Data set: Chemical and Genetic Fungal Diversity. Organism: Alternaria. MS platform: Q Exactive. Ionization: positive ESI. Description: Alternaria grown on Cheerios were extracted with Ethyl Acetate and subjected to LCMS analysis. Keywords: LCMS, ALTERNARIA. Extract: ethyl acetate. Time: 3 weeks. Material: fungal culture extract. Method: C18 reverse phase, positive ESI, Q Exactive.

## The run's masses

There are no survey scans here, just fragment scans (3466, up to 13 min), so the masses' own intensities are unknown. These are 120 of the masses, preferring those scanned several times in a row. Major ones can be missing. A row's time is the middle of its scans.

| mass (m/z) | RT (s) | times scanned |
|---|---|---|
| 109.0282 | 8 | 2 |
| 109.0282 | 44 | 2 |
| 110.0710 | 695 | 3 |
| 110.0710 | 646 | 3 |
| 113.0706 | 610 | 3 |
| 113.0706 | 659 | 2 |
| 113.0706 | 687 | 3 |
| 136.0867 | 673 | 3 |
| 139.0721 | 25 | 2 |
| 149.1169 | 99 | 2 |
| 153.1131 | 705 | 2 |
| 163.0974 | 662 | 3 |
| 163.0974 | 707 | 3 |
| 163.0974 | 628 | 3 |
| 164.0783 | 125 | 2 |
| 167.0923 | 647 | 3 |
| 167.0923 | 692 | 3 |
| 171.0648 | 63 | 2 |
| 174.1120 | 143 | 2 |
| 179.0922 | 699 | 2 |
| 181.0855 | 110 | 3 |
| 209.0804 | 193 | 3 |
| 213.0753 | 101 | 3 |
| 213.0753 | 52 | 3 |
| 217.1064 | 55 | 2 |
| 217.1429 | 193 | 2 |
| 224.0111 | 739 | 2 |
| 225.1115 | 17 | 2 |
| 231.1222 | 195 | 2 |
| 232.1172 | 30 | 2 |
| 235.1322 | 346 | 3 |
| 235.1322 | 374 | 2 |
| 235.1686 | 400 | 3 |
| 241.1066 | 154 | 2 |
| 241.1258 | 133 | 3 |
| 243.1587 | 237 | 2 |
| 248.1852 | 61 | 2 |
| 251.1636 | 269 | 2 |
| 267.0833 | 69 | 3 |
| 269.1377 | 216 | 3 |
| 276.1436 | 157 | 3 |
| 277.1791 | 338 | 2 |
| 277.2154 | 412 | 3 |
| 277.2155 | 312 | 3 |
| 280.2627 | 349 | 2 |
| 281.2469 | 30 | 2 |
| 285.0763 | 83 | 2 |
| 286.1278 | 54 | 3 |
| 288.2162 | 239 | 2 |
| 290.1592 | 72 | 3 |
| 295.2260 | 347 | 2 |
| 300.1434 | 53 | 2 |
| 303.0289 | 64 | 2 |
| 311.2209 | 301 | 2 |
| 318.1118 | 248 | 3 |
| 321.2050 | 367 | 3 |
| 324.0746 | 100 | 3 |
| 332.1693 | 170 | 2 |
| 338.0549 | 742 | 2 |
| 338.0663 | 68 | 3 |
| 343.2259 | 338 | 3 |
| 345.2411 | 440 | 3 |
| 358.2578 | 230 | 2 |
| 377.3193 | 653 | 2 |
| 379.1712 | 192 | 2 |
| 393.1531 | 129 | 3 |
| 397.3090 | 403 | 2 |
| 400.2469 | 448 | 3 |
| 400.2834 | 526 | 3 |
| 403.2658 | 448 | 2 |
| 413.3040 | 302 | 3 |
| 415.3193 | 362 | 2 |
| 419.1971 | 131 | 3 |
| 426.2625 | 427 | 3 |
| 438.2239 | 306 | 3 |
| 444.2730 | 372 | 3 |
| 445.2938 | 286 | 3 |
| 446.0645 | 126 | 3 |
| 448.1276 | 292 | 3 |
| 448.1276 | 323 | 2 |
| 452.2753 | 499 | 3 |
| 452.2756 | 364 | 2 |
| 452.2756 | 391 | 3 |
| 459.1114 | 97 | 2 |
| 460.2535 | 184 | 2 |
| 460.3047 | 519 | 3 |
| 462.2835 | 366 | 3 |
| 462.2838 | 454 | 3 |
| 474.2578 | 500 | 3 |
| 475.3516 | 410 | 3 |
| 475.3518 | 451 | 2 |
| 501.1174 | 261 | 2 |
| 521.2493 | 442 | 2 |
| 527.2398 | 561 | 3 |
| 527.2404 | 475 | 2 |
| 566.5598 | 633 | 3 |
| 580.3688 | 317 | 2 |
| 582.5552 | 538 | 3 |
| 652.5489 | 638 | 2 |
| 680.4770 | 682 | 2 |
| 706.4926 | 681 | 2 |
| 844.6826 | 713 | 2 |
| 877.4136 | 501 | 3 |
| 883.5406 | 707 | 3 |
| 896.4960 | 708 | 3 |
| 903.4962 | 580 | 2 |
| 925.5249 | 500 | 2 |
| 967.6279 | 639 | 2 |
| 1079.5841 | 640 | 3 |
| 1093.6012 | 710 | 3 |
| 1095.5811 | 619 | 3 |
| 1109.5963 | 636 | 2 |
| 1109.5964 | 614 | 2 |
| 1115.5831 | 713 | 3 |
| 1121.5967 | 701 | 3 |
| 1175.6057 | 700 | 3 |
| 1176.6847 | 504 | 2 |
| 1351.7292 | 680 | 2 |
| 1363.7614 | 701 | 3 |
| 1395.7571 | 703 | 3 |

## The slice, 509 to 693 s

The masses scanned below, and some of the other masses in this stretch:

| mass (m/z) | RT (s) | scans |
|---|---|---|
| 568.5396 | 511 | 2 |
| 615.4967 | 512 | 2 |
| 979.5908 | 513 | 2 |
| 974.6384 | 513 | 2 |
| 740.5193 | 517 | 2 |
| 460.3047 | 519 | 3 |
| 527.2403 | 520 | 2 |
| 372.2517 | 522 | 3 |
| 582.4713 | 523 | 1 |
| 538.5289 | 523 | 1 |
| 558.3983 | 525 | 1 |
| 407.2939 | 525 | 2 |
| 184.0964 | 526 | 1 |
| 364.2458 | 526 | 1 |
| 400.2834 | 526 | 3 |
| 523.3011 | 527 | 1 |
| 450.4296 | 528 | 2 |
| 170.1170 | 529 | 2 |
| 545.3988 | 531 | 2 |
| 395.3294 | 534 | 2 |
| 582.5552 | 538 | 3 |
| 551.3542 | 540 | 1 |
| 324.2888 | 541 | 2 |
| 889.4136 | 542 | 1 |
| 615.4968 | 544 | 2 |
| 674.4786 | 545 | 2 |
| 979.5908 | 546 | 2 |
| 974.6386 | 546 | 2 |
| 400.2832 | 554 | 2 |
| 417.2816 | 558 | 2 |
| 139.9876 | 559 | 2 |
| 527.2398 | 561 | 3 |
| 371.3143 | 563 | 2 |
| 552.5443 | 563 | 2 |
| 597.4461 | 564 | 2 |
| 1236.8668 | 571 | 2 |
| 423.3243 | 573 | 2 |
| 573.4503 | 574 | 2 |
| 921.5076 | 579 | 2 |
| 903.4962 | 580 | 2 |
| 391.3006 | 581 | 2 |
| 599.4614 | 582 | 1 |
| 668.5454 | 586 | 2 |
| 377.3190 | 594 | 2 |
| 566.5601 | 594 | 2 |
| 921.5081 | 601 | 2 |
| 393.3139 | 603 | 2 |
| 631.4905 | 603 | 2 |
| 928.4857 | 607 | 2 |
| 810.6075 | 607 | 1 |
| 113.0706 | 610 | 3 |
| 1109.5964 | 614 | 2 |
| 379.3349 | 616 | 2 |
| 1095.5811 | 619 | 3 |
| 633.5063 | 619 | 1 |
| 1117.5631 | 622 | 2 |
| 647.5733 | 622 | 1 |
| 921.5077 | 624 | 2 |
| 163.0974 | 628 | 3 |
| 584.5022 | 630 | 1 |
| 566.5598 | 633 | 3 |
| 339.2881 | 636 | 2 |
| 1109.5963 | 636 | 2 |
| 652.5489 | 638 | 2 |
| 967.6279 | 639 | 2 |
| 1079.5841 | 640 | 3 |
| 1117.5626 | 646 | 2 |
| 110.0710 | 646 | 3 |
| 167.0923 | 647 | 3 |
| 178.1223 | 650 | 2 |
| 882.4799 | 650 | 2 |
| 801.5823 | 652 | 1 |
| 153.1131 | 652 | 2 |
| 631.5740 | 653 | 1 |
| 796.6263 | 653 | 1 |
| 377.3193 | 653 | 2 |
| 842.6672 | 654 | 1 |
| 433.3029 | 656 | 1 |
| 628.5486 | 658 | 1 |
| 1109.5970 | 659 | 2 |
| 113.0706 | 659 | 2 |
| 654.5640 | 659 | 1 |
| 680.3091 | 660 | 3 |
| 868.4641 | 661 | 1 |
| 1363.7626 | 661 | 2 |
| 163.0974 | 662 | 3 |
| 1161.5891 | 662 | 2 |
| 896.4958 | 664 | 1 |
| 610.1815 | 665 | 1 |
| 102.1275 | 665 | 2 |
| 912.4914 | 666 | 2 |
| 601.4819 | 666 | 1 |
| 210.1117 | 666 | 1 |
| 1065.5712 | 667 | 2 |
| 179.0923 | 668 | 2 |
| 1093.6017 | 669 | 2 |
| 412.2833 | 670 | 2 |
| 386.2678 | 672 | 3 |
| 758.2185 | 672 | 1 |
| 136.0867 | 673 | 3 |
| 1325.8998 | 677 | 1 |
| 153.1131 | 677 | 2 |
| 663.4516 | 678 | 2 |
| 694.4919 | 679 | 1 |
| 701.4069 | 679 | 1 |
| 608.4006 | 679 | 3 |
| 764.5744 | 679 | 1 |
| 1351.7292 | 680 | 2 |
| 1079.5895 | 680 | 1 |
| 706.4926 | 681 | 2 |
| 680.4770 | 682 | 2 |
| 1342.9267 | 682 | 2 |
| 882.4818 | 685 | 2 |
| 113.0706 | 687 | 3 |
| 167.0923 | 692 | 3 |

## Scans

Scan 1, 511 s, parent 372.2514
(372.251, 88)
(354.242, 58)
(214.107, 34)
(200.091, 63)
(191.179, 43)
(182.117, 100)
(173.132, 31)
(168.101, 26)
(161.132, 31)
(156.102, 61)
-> C23H34NO3+; most likely C23H33NO3 as [M+H]+. No structure assigned. This scan alone may not settle the call. (p = 0.84).
Fragment ions:
- m/z 156.102 C8H14NO2+
- m/z 161.132 C12H17+
- m/z 168.101 C9H14NO2+
- m/z 173.132 C13H17+
- m/z 182.117 C10H16NO2+
- m/z 191.179 C14H23+
- m/z 354.242 C23H32NO2+ loss of H2O
- m/z 372.251 C23H34NO3+ precursor

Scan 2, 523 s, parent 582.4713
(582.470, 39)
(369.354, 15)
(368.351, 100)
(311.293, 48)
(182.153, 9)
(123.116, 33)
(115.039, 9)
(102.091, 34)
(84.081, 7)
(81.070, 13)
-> Ion formula C34H64NO6+; adduct and structure open. (p = 0.93).
Fragment ions:
- m/z 81.070 C6H9+
- m/z 84.081 C5H10N+
- m/z 102.091 C5H12NO+
- m/z 115.039 C5H7O3+
- m/z 123.116 C9H15+
- m/z 182.153 C11H20NO+
- m/z 311.293 C20H39O2+
- m/z 368.351 C23H46NO2+
- m/z 582.470 C34H64NO6+ precursor

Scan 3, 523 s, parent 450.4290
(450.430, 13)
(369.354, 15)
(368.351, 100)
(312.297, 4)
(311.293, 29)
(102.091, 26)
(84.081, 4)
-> Ion formula C29H56NO2+; adduct and structure open. (p = 0.97).
Fragment ions:
- m/z 84.081 C5H10N+
- m/z 102.091 C5H12NO+
- m/z 311.293 C20H39O2+
- m/z 368.351 C23H46NO2+ loss of C6H10
- m/z 450.430 C29H56NO2+ precursor

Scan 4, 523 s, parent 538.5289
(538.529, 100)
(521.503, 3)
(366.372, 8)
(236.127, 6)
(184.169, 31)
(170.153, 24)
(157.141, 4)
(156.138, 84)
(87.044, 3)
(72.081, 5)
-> C33H68N3O2+; most likely C33H67N3O2 as [M+H]+. No structure assigned. (p = 0.85).
Fragment ions:
- m/z 72.081 C4H10N+
- m/z 87.044 C4H7O2+
- m/z 156.138 C9H18NO+
- m/z 170.153 C10H20NO+
- m/z 184.169 C11H22NO+
- m/z 366.372 C24H48NO+
- m/z 521.503 C33H65N2O2+ loss of NH3
- m/z 538.529 C33H68N3O2+ precursor

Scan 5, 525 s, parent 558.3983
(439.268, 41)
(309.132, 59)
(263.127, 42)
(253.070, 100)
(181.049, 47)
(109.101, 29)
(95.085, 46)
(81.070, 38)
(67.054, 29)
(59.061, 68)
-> C30H56NO8+; most likely C30H52O8 as [M+NH4]+. No structure assigned. (p = 0.91). Likely class: Carboxylic acids and derivatives.
Fragment ions:
- m/z 67.054 C5H7+
- m/z 81.070 C6H9+
- m/z 95.085 C7H11+
- m/z 109.101 C8H13+
- m/z 181.049 C9H9O4+
- m/z 253.070 C12H13O6+
- m/z 263.127 C15H19O4+

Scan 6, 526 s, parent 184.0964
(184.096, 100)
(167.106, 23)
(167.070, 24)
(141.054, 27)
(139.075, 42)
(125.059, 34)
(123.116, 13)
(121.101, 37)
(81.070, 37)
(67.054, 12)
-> Ion formula C9H14NO3+; adduct and structure open. (p = 1.00).
Fragment ions:
- m/z 67.054 C5H7+
- m/z 81.070 C6H9+
- m/z 125.059 C7H9O2+ loss of C2H5NO
- m/z 139.075 C8H11O2+ loss of CH3NO
- m/z 141.054 C7H9O3+ loss of C2H5N
- m/z 167.070 C9H11O3+ loss of NH3
- m/z 184.096 C9H14NO3+ precursor

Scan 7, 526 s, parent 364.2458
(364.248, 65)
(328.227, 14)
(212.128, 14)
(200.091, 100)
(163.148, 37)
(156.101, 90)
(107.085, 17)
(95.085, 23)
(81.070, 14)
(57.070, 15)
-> C21H34NO4+; most likely C21H33NO4 as [M+H]+. No structure assigned. (p = 0.87).
Fragment ions:
- m/z 57.070 C4H9+
- m/z 81.070 C6H9+
- m/z 95.085 C7H11+
- m/z 107.085 C8H11+
- m/z 156.101 C8H14NO2+
- m/z 163.148 C12H19+
- m/z 200.091 C9H14NO4+
- m/z 212.128 C11H18NO3+
- m/z 328.227 C21H30NO2+ loss of 2 H2O
- m/z 364.248 C21H34NO4+ precursor

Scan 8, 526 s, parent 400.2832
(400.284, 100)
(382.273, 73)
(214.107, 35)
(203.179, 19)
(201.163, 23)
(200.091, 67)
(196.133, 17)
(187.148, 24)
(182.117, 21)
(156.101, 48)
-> C25H38NO3+; most likely C25H37NO3 as [M+H]+. No structure assigned. (p = 0.92).
Structure candidates for C25H37NO3 [M+H]+, most likely first:
- CC=C(C)C1C(C)=CC2CCCC(C)C2C1C(=O)C1=C(O)C(C(C)C)N(C)C1=O 0.42
- CC=C(C)C1C(C)=CC2CCCC(C)C2C1C(O)=C1C(=O)NC(C(C)CC)C1=O (in silico) 0.04
- other 0.54
Fragment ions:
- m/z 156.101 C8H14NO2+
- m/z 182.117 C10H16NO2+
- m/z 187.148 C14H19+
- m/z 196.133 C11H18NO2+
- m/z 201.163 C15H21+
- m/z 203.179 C15H23+
- m/z 382.273 C25H36NO2+ loss of H2O
- m/z 400.284 C25H38NO3+ precursor

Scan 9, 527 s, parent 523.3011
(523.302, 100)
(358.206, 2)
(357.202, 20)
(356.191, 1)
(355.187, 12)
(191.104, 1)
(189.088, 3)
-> C30H44NaO6+; most likely C30H44O6 as [M+Na]+. No structure assigned. (p = 0.96).
Fragment ions:
- m/z 189.088 C10H14NaO2+
- m/z 191.104 C10H16NaO2+
- m/z 355.187 C20H28NaO4+
- m/z 357.202 C20H30NaO4+
- m/z 523.302 C30H44NaO6+ precursor

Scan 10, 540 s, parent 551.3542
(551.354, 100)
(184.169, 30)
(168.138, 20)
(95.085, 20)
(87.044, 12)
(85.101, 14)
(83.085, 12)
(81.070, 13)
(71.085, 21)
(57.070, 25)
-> C29H52NaO8+; most likely C29H52O8 as [M+Na]+. No structure assigned. This scan alone may not settle the call. (p = 0.86).
Structure candidates for C29H52O8 [M+Na]+, most likely first:
- CCCCCCC(C)(C)c1ccc(OCCOCCOCCOCCOCCOCCOCCO)cc1 0.13
- other 0.87
Fragment ions:
- m/z 57.070 C4H9+
- m/z 71.085 C5H11+
- m/z 81.070 C6H9+
- m/z 83.085 C6H11+
- m/z 85.101 C6H13+
- m/z 87.044 C4H7O2+
- m/z 95.085 C7H11+
- m/z 551.354 C29H52NaO8+ precursor

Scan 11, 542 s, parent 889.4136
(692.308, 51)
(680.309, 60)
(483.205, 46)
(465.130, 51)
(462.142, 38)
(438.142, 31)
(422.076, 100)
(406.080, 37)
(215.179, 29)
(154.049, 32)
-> Fragments with one fitting formula: 154.049 C7H8NO3+. Formula: undetermined. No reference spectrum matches.

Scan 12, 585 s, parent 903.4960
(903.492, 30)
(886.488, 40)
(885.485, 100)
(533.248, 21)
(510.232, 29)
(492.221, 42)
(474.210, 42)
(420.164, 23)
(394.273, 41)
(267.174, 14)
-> Mass differences fit H2O to 885.485. Formula: undetermined. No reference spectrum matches.

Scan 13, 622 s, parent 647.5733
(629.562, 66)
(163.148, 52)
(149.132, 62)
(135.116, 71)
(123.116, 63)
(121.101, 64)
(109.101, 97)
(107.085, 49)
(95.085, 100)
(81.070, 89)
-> Level 4: C45H75O2+.
Fragment ions:
- m/z 81.070 C6H9+
- m/z 95.085 C7H11+
- m/z 107.085 C8H11+
- m/z 109.101 C8H13+
- m/z 121.101 C9H13+
- m/z 123.116 C9H15+
- m/z 135.116 C10H15+
- m/z 149.132 C11H17+
- m/z 163.148 C12H19+
- m/z 629.562 C45H73O+ loss of H2O

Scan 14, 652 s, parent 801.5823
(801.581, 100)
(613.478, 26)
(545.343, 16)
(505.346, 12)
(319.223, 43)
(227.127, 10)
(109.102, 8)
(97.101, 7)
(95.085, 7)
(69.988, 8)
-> Best ion formula, uncertain: C46H82NaO9+.
Fragment ions:
- m/z 95.085 C7H11+
- m/z 97.101 C7H13+
- m/z 109.102 C8H13+
- m/z 227.127 C12H19O4+
- m/z 319.223 C18H32NaO3+
- m/z 545.343 C30H50NaO7+
- m/z 613.478 C37H66NaO5+
- m/z 801.581 C46H82NaO9+ precursor

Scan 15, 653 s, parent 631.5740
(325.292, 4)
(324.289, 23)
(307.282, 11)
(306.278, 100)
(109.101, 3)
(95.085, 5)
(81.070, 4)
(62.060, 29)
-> Fragments with one fitting formula: 95.085 C7H11+, 62.060 C2H8NO+. Ranked ion formulas (unconfirmed): C40H75N2O3+ 0.42. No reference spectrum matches.

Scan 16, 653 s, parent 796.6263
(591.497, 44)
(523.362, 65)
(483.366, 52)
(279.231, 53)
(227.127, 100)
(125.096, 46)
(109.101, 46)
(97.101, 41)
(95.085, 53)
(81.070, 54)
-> Fragments with one fitting formula: 125.096 C8H13O+, 109.101 C8H13+, 97.101 C7H13+, 95.085 C7H11+, 81.070 C6H9+. Formula: undetermined. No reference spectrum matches.

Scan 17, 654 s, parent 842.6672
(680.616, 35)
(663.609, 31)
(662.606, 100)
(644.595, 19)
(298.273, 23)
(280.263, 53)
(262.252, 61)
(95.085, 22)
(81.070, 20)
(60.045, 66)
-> Tentatively the lipid HexCer 42:2;O4 (C48H91NO10, [M+H]+). (p = 0.69).
Fragment ions:
- m/z 60.045 C2H6NO+
- m/z 81.070 C6H9+
- m/z 95.085 C7H11+
- m/z 262.252 C18H32N+
- m/z 280.263 C18H34NO+
- m/z 298.273 C18H36NO2+
- m/z 644.595 C42H78NO3+
- m/z 662.606 C42H80NO4+
- m/z 680.616 C42H82NO5+

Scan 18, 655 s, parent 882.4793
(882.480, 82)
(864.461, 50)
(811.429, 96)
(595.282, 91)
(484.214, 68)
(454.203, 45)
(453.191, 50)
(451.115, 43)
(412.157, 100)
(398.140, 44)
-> Formula: undetermined. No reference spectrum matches.

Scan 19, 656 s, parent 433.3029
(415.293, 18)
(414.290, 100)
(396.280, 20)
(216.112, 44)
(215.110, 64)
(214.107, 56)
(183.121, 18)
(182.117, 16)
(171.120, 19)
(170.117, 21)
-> Fragments with one fitting formula: 170.117 C9H16NO2+. Formula: undetermined. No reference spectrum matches.

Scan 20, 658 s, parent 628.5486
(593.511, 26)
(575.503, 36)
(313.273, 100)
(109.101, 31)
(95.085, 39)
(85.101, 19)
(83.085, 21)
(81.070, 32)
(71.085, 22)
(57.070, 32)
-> C37H74NO6+; most likely C37H70O6 as [M+NH4]+. No structure assigned. (p = 0.95).
Fragment ions:
- m/z 57.070 C4H9+
- m/z 71.085 C5H11+
- m/z 81.070 C6H9+
- m/z 83.085 C6H11+
- m/z 85.101 C6H13+
- m/z 95.085 C7H11+
- m/z 109.101 C8H13+
- m/z 313.273 C19H37O3+
- m/z 575.503 C37H67O4+ loss of 2 H2O + NH3
- m/z 593.511 C37H69O5+ loss of H2O + NH3

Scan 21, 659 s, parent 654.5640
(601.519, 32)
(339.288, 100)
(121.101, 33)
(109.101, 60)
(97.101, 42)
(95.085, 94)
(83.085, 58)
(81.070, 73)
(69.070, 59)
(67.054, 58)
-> Best ion formula, uncertain: C39H76NO6+.
Fragment ions:
- m/z 67.054 C5H7+
- m/z 69.070 C5H9+
- m/z 81.070 C6H9+
- m/z 83.085 C6H11+
- m/z 95.085 C7H11+
- m/z 97.101 C7H13+
- m/z 109.101 C8H13+
- m/z 121.101 C9H13+
- m/z 339.288 C21H39O3+
- m/z 601.519 C39H69O4+ loss of 2 H2O + NH3

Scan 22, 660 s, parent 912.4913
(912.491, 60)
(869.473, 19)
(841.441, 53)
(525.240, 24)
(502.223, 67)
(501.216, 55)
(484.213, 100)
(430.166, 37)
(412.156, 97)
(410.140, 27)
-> Formula: undetermined. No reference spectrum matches.

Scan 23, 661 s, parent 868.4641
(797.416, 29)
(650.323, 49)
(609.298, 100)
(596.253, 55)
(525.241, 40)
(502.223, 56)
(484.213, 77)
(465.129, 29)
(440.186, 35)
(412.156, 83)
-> Formula: undetermined. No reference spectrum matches.

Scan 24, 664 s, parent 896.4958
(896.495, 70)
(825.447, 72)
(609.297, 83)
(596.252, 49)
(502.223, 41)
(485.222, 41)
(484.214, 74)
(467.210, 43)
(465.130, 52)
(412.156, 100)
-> Formula: undetermined. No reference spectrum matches.

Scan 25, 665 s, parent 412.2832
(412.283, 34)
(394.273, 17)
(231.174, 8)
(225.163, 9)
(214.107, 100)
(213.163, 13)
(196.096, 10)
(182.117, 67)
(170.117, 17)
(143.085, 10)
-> Ion formula C26H38NO3+; adduct and structure open. (p = 0.99). Likely class: Prenol lipids.
Fragment ions:
- m/z 143.085 C11H11+
- m/z 170.117 C9H16NO2+
- m/z 182.117 C10H16NO2+
- m/z 196.096 C10H14NO3+
- m/z 213.163 C16H21+
- m/z 225.163 C17H21+
- m/z 231.174 C16H23O+
- m/z 394.273 C26H36NO2+ loss of H2O
- m/z 412.283 C26H38NO3+ precursor

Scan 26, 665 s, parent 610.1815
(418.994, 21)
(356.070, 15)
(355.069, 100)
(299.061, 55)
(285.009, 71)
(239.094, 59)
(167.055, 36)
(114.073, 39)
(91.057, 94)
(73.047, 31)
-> Likely siloxane background ion. (p = 0.95)

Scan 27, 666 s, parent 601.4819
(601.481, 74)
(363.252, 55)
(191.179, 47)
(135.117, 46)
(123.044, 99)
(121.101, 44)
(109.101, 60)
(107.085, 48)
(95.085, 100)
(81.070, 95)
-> Best ion formula, uncertain: C38H65O5+. (p = 0.78).
Fragment ions:
- m/z 81.070 C6H9+
- m/z 95.085 C7H11+
- m/z 107.085 C8H11+
- m/z 109.101 C8H13+
- m/z 121.101 C9H13+
- m/z 123.044 C7H7O2+
- m/z 135.117 C10H15+
- m/z 191.179 C14H23+
- m/z 363.252 C22H35O4+
- m/z 601.481 C38H65O5+ precursor

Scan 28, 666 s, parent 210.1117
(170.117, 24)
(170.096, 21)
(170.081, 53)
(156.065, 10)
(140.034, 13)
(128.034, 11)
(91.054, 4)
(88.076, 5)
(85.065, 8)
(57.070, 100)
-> Best ion formula, uncertain: C11H16NO3+. (p = 0.64).
Fragment ions:
- m/z 57.070 C4H9+
- m/z 85.065 C5H9O+
- m/z 88.076 C4H10NO+
- m/z 91.054 C7H7+
- m/z 128.034 C5H6NO3+ loss of C6H10
- m/z 140.034 C6H6NO3+ loss of C5H10
- m/z 156.065 C7H10NO3+ loss of C4H6
- m/z 170.081 C8H12NO3+ loss of C3H4

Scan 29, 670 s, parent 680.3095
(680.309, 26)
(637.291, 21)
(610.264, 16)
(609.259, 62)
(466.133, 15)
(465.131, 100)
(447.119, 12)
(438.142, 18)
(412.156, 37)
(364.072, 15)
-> Formula: undetermined. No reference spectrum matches.

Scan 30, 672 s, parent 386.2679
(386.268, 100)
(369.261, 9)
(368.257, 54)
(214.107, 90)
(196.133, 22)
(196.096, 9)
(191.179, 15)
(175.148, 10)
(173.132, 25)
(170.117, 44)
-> C24H36NO3+; most likely C24H35NO3 as [M+H]+. No structure assigned. (p = 0.92).
Fragment ions:
- m/z 170.117 C9H16NO2+
- m/z 173.132 C13H17+
- m/z 175.148 C13H19+
- m/z 191.179 C14H23+
- m/z 196.096 C10H14NO3+
- m/z 196.133 C11H18NO2+
- m/z 368.257 C24H34NO2+ loss of H2O
- m/z 386.268 C24H36NO3+ precursor

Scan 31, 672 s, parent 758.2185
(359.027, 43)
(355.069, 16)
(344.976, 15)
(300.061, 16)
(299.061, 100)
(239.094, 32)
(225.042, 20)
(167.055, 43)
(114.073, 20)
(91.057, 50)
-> Likely siloxane background ion. (p = 0.95)

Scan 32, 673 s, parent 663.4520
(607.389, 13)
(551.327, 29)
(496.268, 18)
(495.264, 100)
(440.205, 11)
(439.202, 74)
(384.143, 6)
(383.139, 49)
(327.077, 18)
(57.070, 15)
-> Ion formula C42H64O4P+; adduct and structure open. (p = 0.95). Likely class: Organic phosphoric acids and derivatives.
Fragment ions:
- m/z 57.070 C4H9+
- m/z 327.077 C18H16O4P+
- m/z 383.139 C22H24O4P+
- m/z 439.202 C26H32O4P+
- m/z 495.264 C30H40O4P+
- m/z 551.327 C34H48O4P+
- m/z 607.389 C38H56O4P+ loss of C4H8

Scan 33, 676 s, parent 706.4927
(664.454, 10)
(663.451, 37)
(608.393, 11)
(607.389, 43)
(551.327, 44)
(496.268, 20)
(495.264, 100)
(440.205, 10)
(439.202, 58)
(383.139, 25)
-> Ranked ion formulas (unconfirmed): C46H64N3O3+ 0.33. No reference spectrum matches.

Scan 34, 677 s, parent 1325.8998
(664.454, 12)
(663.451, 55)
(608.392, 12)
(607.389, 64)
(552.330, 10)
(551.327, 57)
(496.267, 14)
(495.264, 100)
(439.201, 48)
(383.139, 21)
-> Best ion formula, uncertain: C84H127O8P2+. This ion alone may not settle the call. Much of the strong signal is not assigned to this ion.

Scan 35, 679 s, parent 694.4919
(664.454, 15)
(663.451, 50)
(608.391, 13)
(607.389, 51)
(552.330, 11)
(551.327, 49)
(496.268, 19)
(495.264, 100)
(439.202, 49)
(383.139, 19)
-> Mass differences fit CH5N to 663.451. Formula: undetermined. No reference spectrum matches.

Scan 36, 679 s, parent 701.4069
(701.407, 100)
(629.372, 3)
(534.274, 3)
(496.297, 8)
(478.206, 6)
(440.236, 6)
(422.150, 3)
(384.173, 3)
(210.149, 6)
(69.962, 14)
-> Best ion formula, uncertain: C42H63KO4P+. This ion alone may not settle the call.

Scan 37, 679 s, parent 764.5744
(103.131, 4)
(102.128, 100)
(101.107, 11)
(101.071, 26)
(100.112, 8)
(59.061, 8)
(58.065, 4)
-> Fragments with one fitting formula: 102.128 C6H16N+, 101.107 C5H13N2+, 101.071 C4H9N2O+, 100.112 C6H14N+, 59.061 C2H7N2+. Formula: undetermined. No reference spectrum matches.

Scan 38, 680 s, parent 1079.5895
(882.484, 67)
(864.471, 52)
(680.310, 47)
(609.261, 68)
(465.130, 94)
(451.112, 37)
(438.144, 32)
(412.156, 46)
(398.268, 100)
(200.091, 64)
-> Best ion formula, uncertain: C51H83N8O17+. (p = 0.56).
Fragment ions:
- m/z 200.091 C9H14NO4+
- m/z 398.268 C25H36NO3+

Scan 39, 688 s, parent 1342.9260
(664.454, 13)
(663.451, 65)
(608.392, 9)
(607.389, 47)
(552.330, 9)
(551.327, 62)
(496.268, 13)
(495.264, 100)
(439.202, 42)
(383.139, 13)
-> Best ion formula, uncertain: C84H130NO8P2+. This ion alone may not settle the call. Much of the strong signal is not assigned to this ion.

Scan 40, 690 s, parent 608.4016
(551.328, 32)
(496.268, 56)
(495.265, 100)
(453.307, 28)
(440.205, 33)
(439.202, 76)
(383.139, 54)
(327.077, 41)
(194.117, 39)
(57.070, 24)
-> Best ion formula, uncertain: C31H54N5O7+. This scan alone may not settle the call.

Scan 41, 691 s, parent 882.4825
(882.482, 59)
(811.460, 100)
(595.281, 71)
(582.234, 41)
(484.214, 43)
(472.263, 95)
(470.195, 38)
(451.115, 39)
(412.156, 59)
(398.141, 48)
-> Formula: undetermined. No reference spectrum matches.

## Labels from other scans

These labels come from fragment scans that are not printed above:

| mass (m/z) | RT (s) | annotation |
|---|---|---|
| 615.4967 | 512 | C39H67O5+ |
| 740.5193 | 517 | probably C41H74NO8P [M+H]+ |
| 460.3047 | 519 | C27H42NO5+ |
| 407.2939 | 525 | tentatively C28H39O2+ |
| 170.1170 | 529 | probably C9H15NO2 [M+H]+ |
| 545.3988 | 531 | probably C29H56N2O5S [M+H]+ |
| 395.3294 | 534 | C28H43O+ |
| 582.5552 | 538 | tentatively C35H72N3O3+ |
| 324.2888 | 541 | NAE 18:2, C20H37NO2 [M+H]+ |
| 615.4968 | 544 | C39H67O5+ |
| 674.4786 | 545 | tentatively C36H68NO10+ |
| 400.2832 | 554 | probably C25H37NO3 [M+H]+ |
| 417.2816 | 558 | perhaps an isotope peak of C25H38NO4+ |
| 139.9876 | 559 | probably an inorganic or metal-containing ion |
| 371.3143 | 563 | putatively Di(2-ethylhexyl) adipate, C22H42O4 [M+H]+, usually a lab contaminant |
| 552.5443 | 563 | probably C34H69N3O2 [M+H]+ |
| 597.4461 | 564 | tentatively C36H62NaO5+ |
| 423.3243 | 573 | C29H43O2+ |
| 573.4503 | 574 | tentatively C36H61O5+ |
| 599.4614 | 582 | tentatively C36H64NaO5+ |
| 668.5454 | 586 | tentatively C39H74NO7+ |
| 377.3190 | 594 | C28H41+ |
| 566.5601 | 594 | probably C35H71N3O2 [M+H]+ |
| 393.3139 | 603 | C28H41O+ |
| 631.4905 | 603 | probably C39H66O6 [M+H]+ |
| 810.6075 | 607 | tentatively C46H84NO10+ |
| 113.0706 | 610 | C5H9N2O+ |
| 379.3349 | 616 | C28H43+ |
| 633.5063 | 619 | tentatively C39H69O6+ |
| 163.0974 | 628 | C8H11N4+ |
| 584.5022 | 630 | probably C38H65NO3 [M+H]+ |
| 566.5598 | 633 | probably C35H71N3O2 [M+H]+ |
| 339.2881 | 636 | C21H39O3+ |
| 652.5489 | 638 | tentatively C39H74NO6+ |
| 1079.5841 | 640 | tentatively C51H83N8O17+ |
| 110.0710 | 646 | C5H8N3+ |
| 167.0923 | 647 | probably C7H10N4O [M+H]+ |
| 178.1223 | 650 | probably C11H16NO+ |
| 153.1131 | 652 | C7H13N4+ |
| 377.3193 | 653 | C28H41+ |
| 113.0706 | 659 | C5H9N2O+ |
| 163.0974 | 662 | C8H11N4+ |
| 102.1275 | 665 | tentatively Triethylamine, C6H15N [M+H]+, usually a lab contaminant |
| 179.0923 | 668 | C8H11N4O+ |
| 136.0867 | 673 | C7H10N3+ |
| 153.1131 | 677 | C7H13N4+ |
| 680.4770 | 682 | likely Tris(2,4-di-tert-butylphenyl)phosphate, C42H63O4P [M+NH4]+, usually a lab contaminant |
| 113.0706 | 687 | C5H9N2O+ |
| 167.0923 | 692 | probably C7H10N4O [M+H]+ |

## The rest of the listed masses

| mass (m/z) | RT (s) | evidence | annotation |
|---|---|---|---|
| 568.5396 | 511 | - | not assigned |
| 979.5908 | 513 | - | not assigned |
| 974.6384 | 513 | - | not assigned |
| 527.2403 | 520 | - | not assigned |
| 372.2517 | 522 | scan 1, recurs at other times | probably C23H33NO3 [M+H]+ (perhaps background, or a peak's tail) |
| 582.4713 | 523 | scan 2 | C34H64NO6+ |
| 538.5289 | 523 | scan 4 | probably C33H67N3O2 [M+H]+ |
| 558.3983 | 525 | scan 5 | probably C30H52O8 [M+NH4]+ |
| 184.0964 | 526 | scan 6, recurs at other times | C9H14NO3+ (perhaps background, or a peak's tail) |
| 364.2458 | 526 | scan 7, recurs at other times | probably C21H33NO4 [M+H]+ (perhaps background, or a peak's tail) |
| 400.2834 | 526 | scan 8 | probably C25H37NO3 [M+H]+ |
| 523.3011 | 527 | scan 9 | probably C30H44O6 [M+Na]+ |
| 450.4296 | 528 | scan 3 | C29H56NO2+ |
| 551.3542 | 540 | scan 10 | probably C29H52O8 [M+Na]+ |
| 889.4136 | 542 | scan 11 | not assigned |
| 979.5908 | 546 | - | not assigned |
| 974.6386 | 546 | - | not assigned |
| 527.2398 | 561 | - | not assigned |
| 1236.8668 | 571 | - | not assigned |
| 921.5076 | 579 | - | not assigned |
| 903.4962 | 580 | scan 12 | not assigned |
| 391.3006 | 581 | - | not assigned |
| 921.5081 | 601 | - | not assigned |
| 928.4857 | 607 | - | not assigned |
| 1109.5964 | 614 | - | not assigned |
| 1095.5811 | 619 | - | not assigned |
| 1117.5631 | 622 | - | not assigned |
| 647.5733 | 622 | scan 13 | C45H75O2+ |
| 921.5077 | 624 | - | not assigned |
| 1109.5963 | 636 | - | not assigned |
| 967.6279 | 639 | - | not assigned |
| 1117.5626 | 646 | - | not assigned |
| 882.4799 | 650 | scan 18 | not assigned |
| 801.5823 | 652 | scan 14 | tentatively C46H82NaO9+ |
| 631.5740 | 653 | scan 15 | not assigned |
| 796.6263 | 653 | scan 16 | not assigned |
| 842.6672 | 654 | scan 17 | tentatively HexCer 42:2;O4, C48H91NO10 [M+H]+ |
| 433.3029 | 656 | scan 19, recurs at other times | not assigned (perhaps background, or a peak's tail) |
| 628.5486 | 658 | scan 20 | probably C37H70O6 [M+NH4]+ |
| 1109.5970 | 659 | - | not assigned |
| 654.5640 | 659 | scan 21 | tentatively C39H76NO6+ |
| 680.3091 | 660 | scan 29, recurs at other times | not assigned (perhaps background, or a peak's tail) |
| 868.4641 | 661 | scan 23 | not assigned |
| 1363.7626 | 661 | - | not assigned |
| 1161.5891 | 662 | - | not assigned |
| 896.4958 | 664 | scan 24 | not assigned |
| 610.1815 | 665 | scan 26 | probably a siloxane background ion |
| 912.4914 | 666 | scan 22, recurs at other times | not assigned (perhaps background, or a peak's tail) |
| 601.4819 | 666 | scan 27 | tentatively C38H65O5+ |
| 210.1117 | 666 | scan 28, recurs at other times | tentatively C11H16NO3+ (perhaps background, or a peak's tail) |
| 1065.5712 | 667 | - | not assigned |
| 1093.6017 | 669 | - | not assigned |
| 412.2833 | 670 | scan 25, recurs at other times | C26H38NO3+ (perhaps background, or a peak's tail) |
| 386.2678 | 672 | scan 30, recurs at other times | probably C24H35NO3 [M+H]+ (perhaps background, or a peak's tail) |
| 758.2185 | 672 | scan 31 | probably a siloxane background ion |
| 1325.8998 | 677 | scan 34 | tentatively C84H127O8P2+ (the spectrum may be mixed) |
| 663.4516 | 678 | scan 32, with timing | probably [M+H]+ of the molecule that gives 680.4770 (likely Tris(2,4-di-tert-butylphenyl)phosphate), usually a lab contaminant |
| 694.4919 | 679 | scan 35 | not assigned |
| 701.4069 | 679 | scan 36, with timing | probably [M+K]+ of the molecule that gives 680.4770 (likely Tris(2,4-di-tert-butylphenyl)phosphate), usually a lab contaminant |
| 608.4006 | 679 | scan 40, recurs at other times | tentatively C31H54N5O7+ (perhaps background, or a peak's tail) |
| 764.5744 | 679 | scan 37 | not assigned |
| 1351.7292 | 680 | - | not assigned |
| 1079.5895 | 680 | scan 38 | tentatively C51H83N8O17+ |
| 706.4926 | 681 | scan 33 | not assigned |
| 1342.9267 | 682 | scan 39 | tentatively C84H130NO8P2+ (the spectrum may be mixed) |
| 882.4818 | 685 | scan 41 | not assigned |

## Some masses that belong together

- At 682 s, 3 masses probably come from one molecule, likely Tris(2,4-di-tert-butylphenyl)phosphate (C42H63O4P), usually a lab contaminant: 680.4770 [M+NH4]+, 663.4516 [M+H]+ and 701.4069 [M+K]+.